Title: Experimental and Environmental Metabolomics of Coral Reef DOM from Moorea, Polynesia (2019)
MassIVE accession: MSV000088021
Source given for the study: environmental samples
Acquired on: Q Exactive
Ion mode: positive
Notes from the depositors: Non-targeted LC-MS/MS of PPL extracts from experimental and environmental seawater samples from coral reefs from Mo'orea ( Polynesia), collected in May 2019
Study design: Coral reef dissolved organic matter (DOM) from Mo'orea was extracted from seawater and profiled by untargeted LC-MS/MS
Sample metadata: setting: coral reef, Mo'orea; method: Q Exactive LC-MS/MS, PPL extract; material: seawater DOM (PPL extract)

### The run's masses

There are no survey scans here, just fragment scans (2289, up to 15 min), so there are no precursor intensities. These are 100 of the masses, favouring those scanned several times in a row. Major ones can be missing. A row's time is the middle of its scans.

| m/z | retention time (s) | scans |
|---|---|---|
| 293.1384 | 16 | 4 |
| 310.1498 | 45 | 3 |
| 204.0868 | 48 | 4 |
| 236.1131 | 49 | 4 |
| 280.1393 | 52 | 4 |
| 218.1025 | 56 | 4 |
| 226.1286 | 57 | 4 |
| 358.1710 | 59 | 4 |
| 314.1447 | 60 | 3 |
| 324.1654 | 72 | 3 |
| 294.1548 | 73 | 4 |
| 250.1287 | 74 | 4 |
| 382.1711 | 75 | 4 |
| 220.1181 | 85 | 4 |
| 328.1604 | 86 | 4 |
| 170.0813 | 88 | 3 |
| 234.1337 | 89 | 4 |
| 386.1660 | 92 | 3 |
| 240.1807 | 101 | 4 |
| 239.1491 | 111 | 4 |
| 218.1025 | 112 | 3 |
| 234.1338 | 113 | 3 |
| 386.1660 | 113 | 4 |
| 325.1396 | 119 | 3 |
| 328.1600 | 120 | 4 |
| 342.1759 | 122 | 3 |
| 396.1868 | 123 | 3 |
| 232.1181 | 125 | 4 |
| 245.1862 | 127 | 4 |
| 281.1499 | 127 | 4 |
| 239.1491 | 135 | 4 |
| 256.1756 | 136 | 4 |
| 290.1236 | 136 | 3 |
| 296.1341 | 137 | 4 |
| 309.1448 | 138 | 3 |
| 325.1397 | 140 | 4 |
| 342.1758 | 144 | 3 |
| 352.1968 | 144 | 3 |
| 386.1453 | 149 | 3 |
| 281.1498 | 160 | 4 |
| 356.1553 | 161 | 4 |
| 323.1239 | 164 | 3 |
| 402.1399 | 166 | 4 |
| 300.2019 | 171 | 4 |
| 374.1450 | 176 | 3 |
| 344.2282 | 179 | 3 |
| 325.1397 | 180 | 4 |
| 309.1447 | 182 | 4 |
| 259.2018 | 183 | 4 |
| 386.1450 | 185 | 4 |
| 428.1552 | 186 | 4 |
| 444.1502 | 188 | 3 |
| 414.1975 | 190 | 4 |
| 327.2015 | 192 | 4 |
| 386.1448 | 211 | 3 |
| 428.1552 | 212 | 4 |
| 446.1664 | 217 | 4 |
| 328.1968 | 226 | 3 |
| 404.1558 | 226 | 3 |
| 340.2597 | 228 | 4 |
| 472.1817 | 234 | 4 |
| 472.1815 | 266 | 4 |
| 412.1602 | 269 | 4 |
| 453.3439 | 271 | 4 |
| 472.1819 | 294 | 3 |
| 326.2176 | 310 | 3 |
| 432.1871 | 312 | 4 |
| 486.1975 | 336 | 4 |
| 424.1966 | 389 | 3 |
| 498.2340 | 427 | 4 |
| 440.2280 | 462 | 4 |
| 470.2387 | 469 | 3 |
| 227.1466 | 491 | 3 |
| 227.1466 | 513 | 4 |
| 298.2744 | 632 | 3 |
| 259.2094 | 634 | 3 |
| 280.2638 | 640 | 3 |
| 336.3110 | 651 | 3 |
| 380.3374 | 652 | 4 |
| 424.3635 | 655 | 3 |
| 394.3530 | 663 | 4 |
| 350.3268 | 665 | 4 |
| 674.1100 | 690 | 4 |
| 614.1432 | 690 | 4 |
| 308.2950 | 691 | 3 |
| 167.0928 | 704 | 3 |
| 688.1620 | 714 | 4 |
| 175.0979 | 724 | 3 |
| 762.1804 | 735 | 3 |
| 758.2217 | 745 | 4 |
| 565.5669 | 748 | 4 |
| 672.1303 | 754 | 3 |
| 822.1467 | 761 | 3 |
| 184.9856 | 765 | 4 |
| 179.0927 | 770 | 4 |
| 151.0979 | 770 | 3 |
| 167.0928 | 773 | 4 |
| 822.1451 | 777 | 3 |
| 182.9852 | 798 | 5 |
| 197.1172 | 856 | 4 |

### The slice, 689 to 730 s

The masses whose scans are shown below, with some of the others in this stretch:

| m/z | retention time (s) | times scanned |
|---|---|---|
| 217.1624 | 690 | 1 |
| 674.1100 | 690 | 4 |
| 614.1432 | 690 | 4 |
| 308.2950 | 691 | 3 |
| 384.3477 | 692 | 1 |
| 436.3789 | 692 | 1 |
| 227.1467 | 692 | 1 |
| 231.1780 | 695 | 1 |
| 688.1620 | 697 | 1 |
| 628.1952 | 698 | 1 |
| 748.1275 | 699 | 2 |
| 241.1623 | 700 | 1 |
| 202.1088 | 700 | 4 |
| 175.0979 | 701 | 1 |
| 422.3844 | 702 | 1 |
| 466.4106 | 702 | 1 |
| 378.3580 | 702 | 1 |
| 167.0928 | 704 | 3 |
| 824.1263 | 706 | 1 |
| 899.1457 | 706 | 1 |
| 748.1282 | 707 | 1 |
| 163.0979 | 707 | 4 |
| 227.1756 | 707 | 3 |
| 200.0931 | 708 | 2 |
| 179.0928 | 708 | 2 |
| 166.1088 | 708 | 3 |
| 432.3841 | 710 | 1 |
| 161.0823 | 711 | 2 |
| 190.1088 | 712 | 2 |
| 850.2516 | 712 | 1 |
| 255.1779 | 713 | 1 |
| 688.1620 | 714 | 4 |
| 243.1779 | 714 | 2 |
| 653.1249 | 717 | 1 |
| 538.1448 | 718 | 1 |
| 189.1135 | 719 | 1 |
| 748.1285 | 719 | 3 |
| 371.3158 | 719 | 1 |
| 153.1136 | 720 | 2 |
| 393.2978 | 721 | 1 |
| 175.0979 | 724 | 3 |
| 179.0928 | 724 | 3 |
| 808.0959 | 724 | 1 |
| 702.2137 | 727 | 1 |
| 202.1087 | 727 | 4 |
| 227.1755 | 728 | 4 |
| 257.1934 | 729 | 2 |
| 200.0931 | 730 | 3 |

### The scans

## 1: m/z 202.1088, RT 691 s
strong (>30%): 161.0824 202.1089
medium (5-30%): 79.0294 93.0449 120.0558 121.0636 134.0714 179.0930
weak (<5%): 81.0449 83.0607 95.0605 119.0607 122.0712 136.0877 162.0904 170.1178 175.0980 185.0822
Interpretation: Composition C10H12N5+; not identified further.
Assigned peaks:
202.1089: C10H12N5+ (precursor)
175.0980: C9H11N4+ loss of HCN
161.0824: C8H9N4+ loss of C2H3N
134.0714: C7H8N3+ loss of C3H4N2
120.0558: C6H6N3+ loss of C4H6N2
93.0449: C5H5N2+
79.0294: C4H3N2+

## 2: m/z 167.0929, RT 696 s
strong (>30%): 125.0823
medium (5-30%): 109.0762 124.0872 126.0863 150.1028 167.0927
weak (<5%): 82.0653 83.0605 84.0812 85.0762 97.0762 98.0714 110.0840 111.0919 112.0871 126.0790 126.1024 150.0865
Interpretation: Likely formula C7H10N4O ([M+H]+, ion C7H11N4O+). Likely class: Organonitrogen compounds.
Chance of each structure for C7H10N4O [M+H]+:
CC(=O)Nc1nc(C)nc(C)n1 (in silico) 0.06
CC(=O)Nc1nnc(C)c(C)n1 (in silico) 0.05
N-[6-(methylamino)pyrimidin-4-yl]acetamide, CNc1cc(NC(C)=O)ncn1 0.04
not listed 0.85
Assigned peaks:
167.0927: C7H11N4O+ (precursor)
125.0823: C5H9N4+ loss of C2H2O
124.0872: C6H10N3+ loss of HNCO
109.0762: C6H9N2+ loss of CH2N2O

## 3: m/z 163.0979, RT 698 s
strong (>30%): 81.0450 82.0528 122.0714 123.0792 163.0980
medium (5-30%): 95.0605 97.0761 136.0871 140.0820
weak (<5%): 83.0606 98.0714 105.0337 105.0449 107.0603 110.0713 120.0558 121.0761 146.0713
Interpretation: Composition C8H11N4+; not identified further.
Assigned peaks:
163.0980: C8H11N4+ (precursor)
136.0871: C7H10N3+ loss of HCN
123.0792: C6H9N3+•
122.0714: C6H8N3+ loss of C2H3N
121.0761: C7H9N2+ loss of CH2N2
97.0761: C5H9N2+ loss of C3H2N2
95.0605: C5H7N2+ loss of C3H4N2
81.0450: C4H5N2+ loss of C4H6N2

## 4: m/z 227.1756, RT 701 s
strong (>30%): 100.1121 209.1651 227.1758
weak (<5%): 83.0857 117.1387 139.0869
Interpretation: Composition C12H23N2O2+; not identified further.
Assigned peaks:
227.1758: C12H23N2O2+ (precursor)
209.1651: C12H21N2O+ loss of H2O
100.1121: C6H14N+
83.0857: C6H11+

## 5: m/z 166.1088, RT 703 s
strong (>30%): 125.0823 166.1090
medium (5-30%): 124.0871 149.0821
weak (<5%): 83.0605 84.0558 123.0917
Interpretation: Composition C7H12N5+; not identified further.
Assigned peaks:
166.1090: C7H12N5+ (precursor)
149.0821: C7H9N4+ loss of NH3
125.0823: C5H9N4+ loss of C2H3N
124.0871: C6H10N3+ loss of CH2N2

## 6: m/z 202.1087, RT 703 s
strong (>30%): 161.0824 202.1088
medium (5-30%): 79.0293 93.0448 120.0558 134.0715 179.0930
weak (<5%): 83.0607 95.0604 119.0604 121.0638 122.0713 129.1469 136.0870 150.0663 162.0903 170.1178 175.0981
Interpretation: Composition C10H12N5+; not identified further.
Assigned peaks:
202.1088: C10H12N5+ (precursor)
175.0981: C9H11N4+ loss of HCN
161.0824: C8H9N4+ loss of C2H3N
134.0715: C7H8N3+ loss of C3H4N2
120.0558: C6H6N3+ loss of C4H6N2
93.0448: C5H5N2+
79.0293: C4H3N2+

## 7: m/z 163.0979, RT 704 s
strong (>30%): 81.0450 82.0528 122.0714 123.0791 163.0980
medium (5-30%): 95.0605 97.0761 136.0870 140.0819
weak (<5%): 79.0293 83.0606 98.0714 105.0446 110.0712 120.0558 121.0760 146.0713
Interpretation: Composition C8H11N4+; not identified further.
Assigned peaks:
163.0980: C8H11N4+ (precursor)
136.0870: C7H10N3+ loss of HCN
123.0791: C6H9N3+•
122.0714: C6H8N3+ loss of C2H3N
97.0761: C5H9N2+ loss of C3H2N2
95.0605: C5H7N2+ loss of C3H4N2
81.0450: C4H5N2+ loss of C4H6N2

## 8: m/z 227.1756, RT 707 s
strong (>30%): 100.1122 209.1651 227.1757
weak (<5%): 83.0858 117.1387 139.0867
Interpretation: Composition C12H23N2O2+; not identified further.
Assigned peaks:
227.1757: C12H23N2O2+ (precursor)
209.1651: C12H21N2O+ loss of H2O
100.1122: C6H14N+
83.0858: C6H11+

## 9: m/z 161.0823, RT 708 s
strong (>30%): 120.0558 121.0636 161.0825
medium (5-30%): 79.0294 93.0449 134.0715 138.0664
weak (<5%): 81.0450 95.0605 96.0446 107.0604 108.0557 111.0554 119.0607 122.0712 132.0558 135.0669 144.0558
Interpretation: Composition C8H9N4+; not identified further.
Assigned peaks:
161.0825: C8H9N4+ (precursor)
134.0715: C7H8N3+ loss of HCN
121.0636: C6H7N3+•
120.0558: C6H6N3+ loss of C2H3N
93.0449: C5H5N2+ loss of C3H4N2
79.0294: C4H3N2+ loss of C4H6N2

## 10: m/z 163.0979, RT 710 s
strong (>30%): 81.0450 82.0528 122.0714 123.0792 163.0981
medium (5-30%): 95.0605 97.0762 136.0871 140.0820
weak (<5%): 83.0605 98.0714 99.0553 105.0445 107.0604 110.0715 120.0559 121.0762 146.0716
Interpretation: Composition C8H11N4+; not identified further.
Assigned peaks:
163.0981: C8H11N4+ (precursor)
136.0871: C7H10N3+ loss of HCN
123.0792: C6H9N3+•
122.0714: C6H8N3+ loss of C2H3N
97.0762: C5H9N2+ loss of C3H2N2
95.0605: C5H7N2+ loss of C3H4N2
81.0450: C4H5N2+ loss of C4H6N2

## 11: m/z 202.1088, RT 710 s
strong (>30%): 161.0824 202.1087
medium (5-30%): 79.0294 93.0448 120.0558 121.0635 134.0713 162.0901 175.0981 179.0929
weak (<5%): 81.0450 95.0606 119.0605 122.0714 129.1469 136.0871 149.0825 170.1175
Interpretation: Composition C10H12N5+; not identified further.
Assigned peaks:
202.1087: C10H12N5+ (precursor)
175.0981: C9H11N4+ loss of HCN
161.0824: C8H9N4+ loss of C2H3N
134.0713: C7H8N3+ loss of C3H4N2
120.0558: C6H6N3+ loss of C4H6N2
93.0448: C5H5N2+
79.0294: C4H3N2+

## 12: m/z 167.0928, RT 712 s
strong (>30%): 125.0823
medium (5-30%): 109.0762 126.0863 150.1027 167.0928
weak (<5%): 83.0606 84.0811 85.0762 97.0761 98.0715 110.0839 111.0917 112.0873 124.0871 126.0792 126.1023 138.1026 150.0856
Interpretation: Likely formula C7H10N4O ([M+H]+, ion C7H11N4O+). Likely class: Organonitrogen compounds.
Chance of each structure for C7H10N4O [M+H]+:
CC(=O)Nc1nc(C)nc(C)n1 (in silico) 0.06
CC(=O)Nc1nnc(C)c(C)n1 (in silico) 0.05
N-[6-(methylamino)pyrimidin-4-yl]acetamide, CNc1cc(NC(C)=O)ncn1 0.04
not listed 0.85
Assigned peaks:
167.0928: C7H11N4O+ (precursor)
125.0823: C5H9N4+ loss of C2H2O
124.0871: C6H10N3+ loss of HNCO
109.0762: C6H9N2+ loss of CH2N2O

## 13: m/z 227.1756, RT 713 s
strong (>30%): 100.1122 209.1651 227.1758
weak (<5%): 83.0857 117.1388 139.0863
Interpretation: Composition C12H23N2O2+; not identified further.
Assigned peaks:
227.1758: C12H23N2O2+ (precursor)
209.1651: C12H21N2O+ loss of H2O
100.1122: C6H14N+

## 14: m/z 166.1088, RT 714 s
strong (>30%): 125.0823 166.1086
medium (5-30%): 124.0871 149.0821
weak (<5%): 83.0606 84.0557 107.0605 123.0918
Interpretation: Composition C7H12N5+; not identified further.
Assigned peaks:
166.1086: C7H12N5+ (precursor)
149.0821: C7H9N4+ loss of NH3
125.0823: C5H9N4+ loss of C2H3N
124.0871: C6H10N3+ loss of CH2N2

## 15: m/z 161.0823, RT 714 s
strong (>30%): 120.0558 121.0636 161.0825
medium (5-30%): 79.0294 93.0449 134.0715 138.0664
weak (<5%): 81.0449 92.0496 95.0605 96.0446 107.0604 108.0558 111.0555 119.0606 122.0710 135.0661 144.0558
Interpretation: Composition C8H9N4+; not identified further.
Assigned peaks:
161.0825: C8H9N4+ (precursor)
134.0715: C7H8N3+ loss of HCN
121.0636: C6H7N3+•
120.0558: C6H6N3+ loss of C2H3N
119.0606: C7H7N2+ loss of CH2N2
93.0449: C5H5N2+ loss of C3H4N2
79.0294: C4H3N2+ loss of C4H6N2

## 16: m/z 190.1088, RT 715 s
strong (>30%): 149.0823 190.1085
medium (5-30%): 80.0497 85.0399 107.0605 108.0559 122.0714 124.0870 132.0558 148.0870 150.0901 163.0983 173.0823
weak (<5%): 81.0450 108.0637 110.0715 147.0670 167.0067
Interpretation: Composition C9H12N5+; not identified further.
Assigned peaks:
190.1085: C9H12N5+ (precursor)
173.0823: C9H9N4+ loss of NH3
163.0983: C8H11N4+ loss of HCN
149.0823: C7H9N4+ loss of C2H3N
148.0870: C8H10N3+ loss of CH2N2
132.0558: C7H6N3+ loss of C2H6N2
124.0870: C6H10N3+ loss of C3H2N2
122.0714: C6H8N3+ loss of C3H4N2
110.0715: C5H8N3+ loss of C4H4N2
108.0559: C5H6N3+ loss of C4H6N2
107.0605: C6H7N2+ loss of C3H5N3
80.0497: C5H6N+

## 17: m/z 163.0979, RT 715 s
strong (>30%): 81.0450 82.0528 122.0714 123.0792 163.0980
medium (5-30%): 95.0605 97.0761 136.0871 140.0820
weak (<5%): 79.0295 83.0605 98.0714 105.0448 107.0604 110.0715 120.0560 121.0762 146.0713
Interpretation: Composition C8H11N4+; not identified further.
Assigned peaks:
163.0980: C8H11N4+ (precursor)
136.0871: C7H10N3+ loss of HCN
123.0792: C6H9N3+•
122.0714: C6H8N3+ loss of C2H3N
121.0762: C7H9N2+ loss of CH2N2
97.0761: C5H9N2+ loss of C3H2N2
95.0605: C5H7N2+ loss of C3H4N2
81.0450: C4H5N2+ loss of C4H6N2

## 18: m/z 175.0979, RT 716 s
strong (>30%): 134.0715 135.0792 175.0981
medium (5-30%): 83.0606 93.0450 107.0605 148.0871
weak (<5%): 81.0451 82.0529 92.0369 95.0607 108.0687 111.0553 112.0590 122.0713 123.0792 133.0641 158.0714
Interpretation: Composition C9H11N4+; not identified further.
Assigned peaks:
175.0981: C9H11N4+ (precursor)
158.0714: C9H8N3+ loss of NH3
148.0871: C8H10N3+ loss of HCN
135.0792: C7H9N3+•
134.0715: C7H8N3+ loss of C2H3N
122.0713: C6H8N3+ loss of C3H3N
107.0605: C6H7N2+ loss of C3H4N2
95.0607: C5H7N2+ loss of C4H4N2
93.0450: C5H5N2+ loss of C4H6N2
83.0606: C4H7N2+ loss of C5H4N2
81.0451: C4H5N2+ loss of C5H6N2

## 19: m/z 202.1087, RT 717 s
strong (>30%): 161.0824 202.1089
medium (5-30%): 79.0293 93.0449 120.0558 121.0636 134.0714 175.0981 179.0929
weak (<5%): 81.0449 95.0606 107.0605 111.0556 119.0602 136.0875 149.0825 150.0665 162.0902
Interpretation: Composition C10H12N5+; not identified further.
Assigned peaks:
202.1089: C10H12N5+ (precursor)
175.0981: C9H11N4+ loss of HCN
161.0824: C8H9N4+ loss of C2H3N
134.0714: C7H8N3+ loss of C3H4N2
120.0558: C6H6N3+ loss of C4H6N2
93.0449: C5H5N2+
79.0293: C4H3N2+

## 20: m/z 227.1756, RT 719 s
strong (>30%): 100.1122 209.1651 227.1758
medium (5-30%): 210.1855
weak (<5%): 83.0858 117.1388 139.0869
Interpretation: Composition C12H23N2O2+; not identified further.
Assigned peaks:
227.1758: C12H23N2O2+ (precursor)
209.1651: C12H21N2O+ loss of H2O
100.1122: C6H14N+

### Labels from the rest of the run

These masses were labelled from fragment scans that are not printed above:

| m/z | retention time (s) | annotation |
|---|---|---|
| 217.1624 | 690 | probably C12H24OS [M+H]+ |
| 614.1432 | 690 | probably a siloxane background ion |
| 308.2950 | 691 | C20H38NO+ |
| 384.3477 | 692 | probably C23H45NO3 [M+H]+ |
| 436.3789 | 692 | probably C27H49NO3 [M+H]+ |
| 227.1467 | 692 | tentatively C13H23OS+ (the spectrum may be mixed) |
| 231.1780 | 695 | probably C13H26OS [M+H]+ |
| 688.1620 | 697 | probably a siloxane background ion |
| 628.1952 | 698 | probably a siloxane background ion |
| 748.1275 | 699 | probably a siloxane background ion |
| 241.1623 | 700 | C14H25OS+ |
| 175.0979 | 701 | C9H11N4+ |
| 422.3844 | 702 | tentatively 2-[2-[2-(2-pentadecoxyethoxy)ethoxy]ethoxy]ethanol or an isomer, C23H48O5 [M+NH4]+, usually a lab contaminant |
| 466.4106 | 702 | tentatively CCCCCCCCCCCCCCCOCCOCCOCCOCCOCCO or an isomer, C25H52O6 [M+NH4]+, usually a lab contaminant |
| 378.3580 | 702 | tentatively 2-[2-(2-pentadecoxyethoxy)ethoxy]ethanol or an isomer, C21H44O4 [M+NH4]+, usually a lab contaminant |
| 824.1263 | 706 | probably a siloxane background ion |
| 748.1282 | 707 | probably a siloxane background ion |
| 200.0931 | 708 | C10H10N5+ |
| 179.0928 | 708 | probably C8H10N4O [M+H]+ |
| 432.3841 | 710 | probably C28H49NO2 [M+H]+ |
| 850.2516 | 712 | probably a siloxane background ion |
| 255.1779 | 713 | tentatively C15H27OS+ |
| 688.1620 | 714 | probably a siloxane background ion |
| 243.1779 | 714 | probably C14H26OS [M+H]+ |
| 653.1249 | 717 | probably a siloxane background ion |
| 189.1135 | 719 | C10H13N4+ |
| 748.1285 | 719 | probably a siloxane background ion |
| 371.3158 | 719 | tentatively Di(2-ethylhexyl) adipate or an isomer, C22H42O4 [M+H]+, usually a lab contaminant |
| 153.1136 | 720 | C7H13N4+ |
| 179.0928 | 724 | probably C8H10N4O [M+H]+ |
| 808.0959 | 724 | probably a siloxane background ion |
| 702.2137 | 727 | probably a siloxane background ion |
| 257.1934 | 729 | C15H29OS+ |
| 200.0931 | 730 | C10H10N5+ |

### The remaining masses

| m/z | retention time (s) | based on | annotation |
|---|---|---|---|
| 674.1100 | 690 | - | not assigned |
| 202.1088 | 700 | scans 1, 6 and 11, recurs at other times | C10H12N5+ (perhaps background, or a peak's tail) |
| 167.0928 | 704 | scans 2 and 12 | probably C7H10N4O [M+H]+ |
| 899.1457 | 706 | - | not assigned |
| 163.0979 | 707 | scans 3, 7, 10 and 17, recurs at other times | C8H11N4+ (perhaps background, or a peak's tail) |
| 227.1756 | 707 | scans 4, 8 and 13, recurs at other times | C12H23N2O2+ (perhaps background, or a peak's tail) |
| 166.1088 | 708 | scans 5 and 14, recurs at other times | C7H12N5+ (perhaps background, or a peak's tail) |
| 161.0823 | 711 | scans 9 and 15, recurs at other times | C8H9N4+ (perhaps background, or a peak's tail) |
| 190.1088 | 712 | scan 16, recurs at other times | C9H12N5+ (perhaps background, or a peak's tail) |
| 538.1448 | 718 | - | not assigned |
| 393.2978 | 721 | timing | probably [M+Na]+ of the molecule that gives 371.3158 (tentatively Di(2-ethylhexyl) adipate or an isomer), usually a lab contaminant |
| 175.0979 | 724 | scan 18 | C9H11N4+ |
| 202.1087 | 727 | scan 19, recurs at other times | C10H12N5+ (perhaps background, or a peak's tail) |
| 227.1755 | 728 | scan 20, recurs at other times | C12H23N2O2+ (perhaps background, or a peak's tail) |

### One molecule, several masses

- At 719 s, 2 masses probably come from one molecule, tentatively Di(2-ethylhexyl) adipate or an isomer (C22H42O4), usually a lab contaminant: 371.3158 [M+H]+ and 393.2978 [M+Na]+.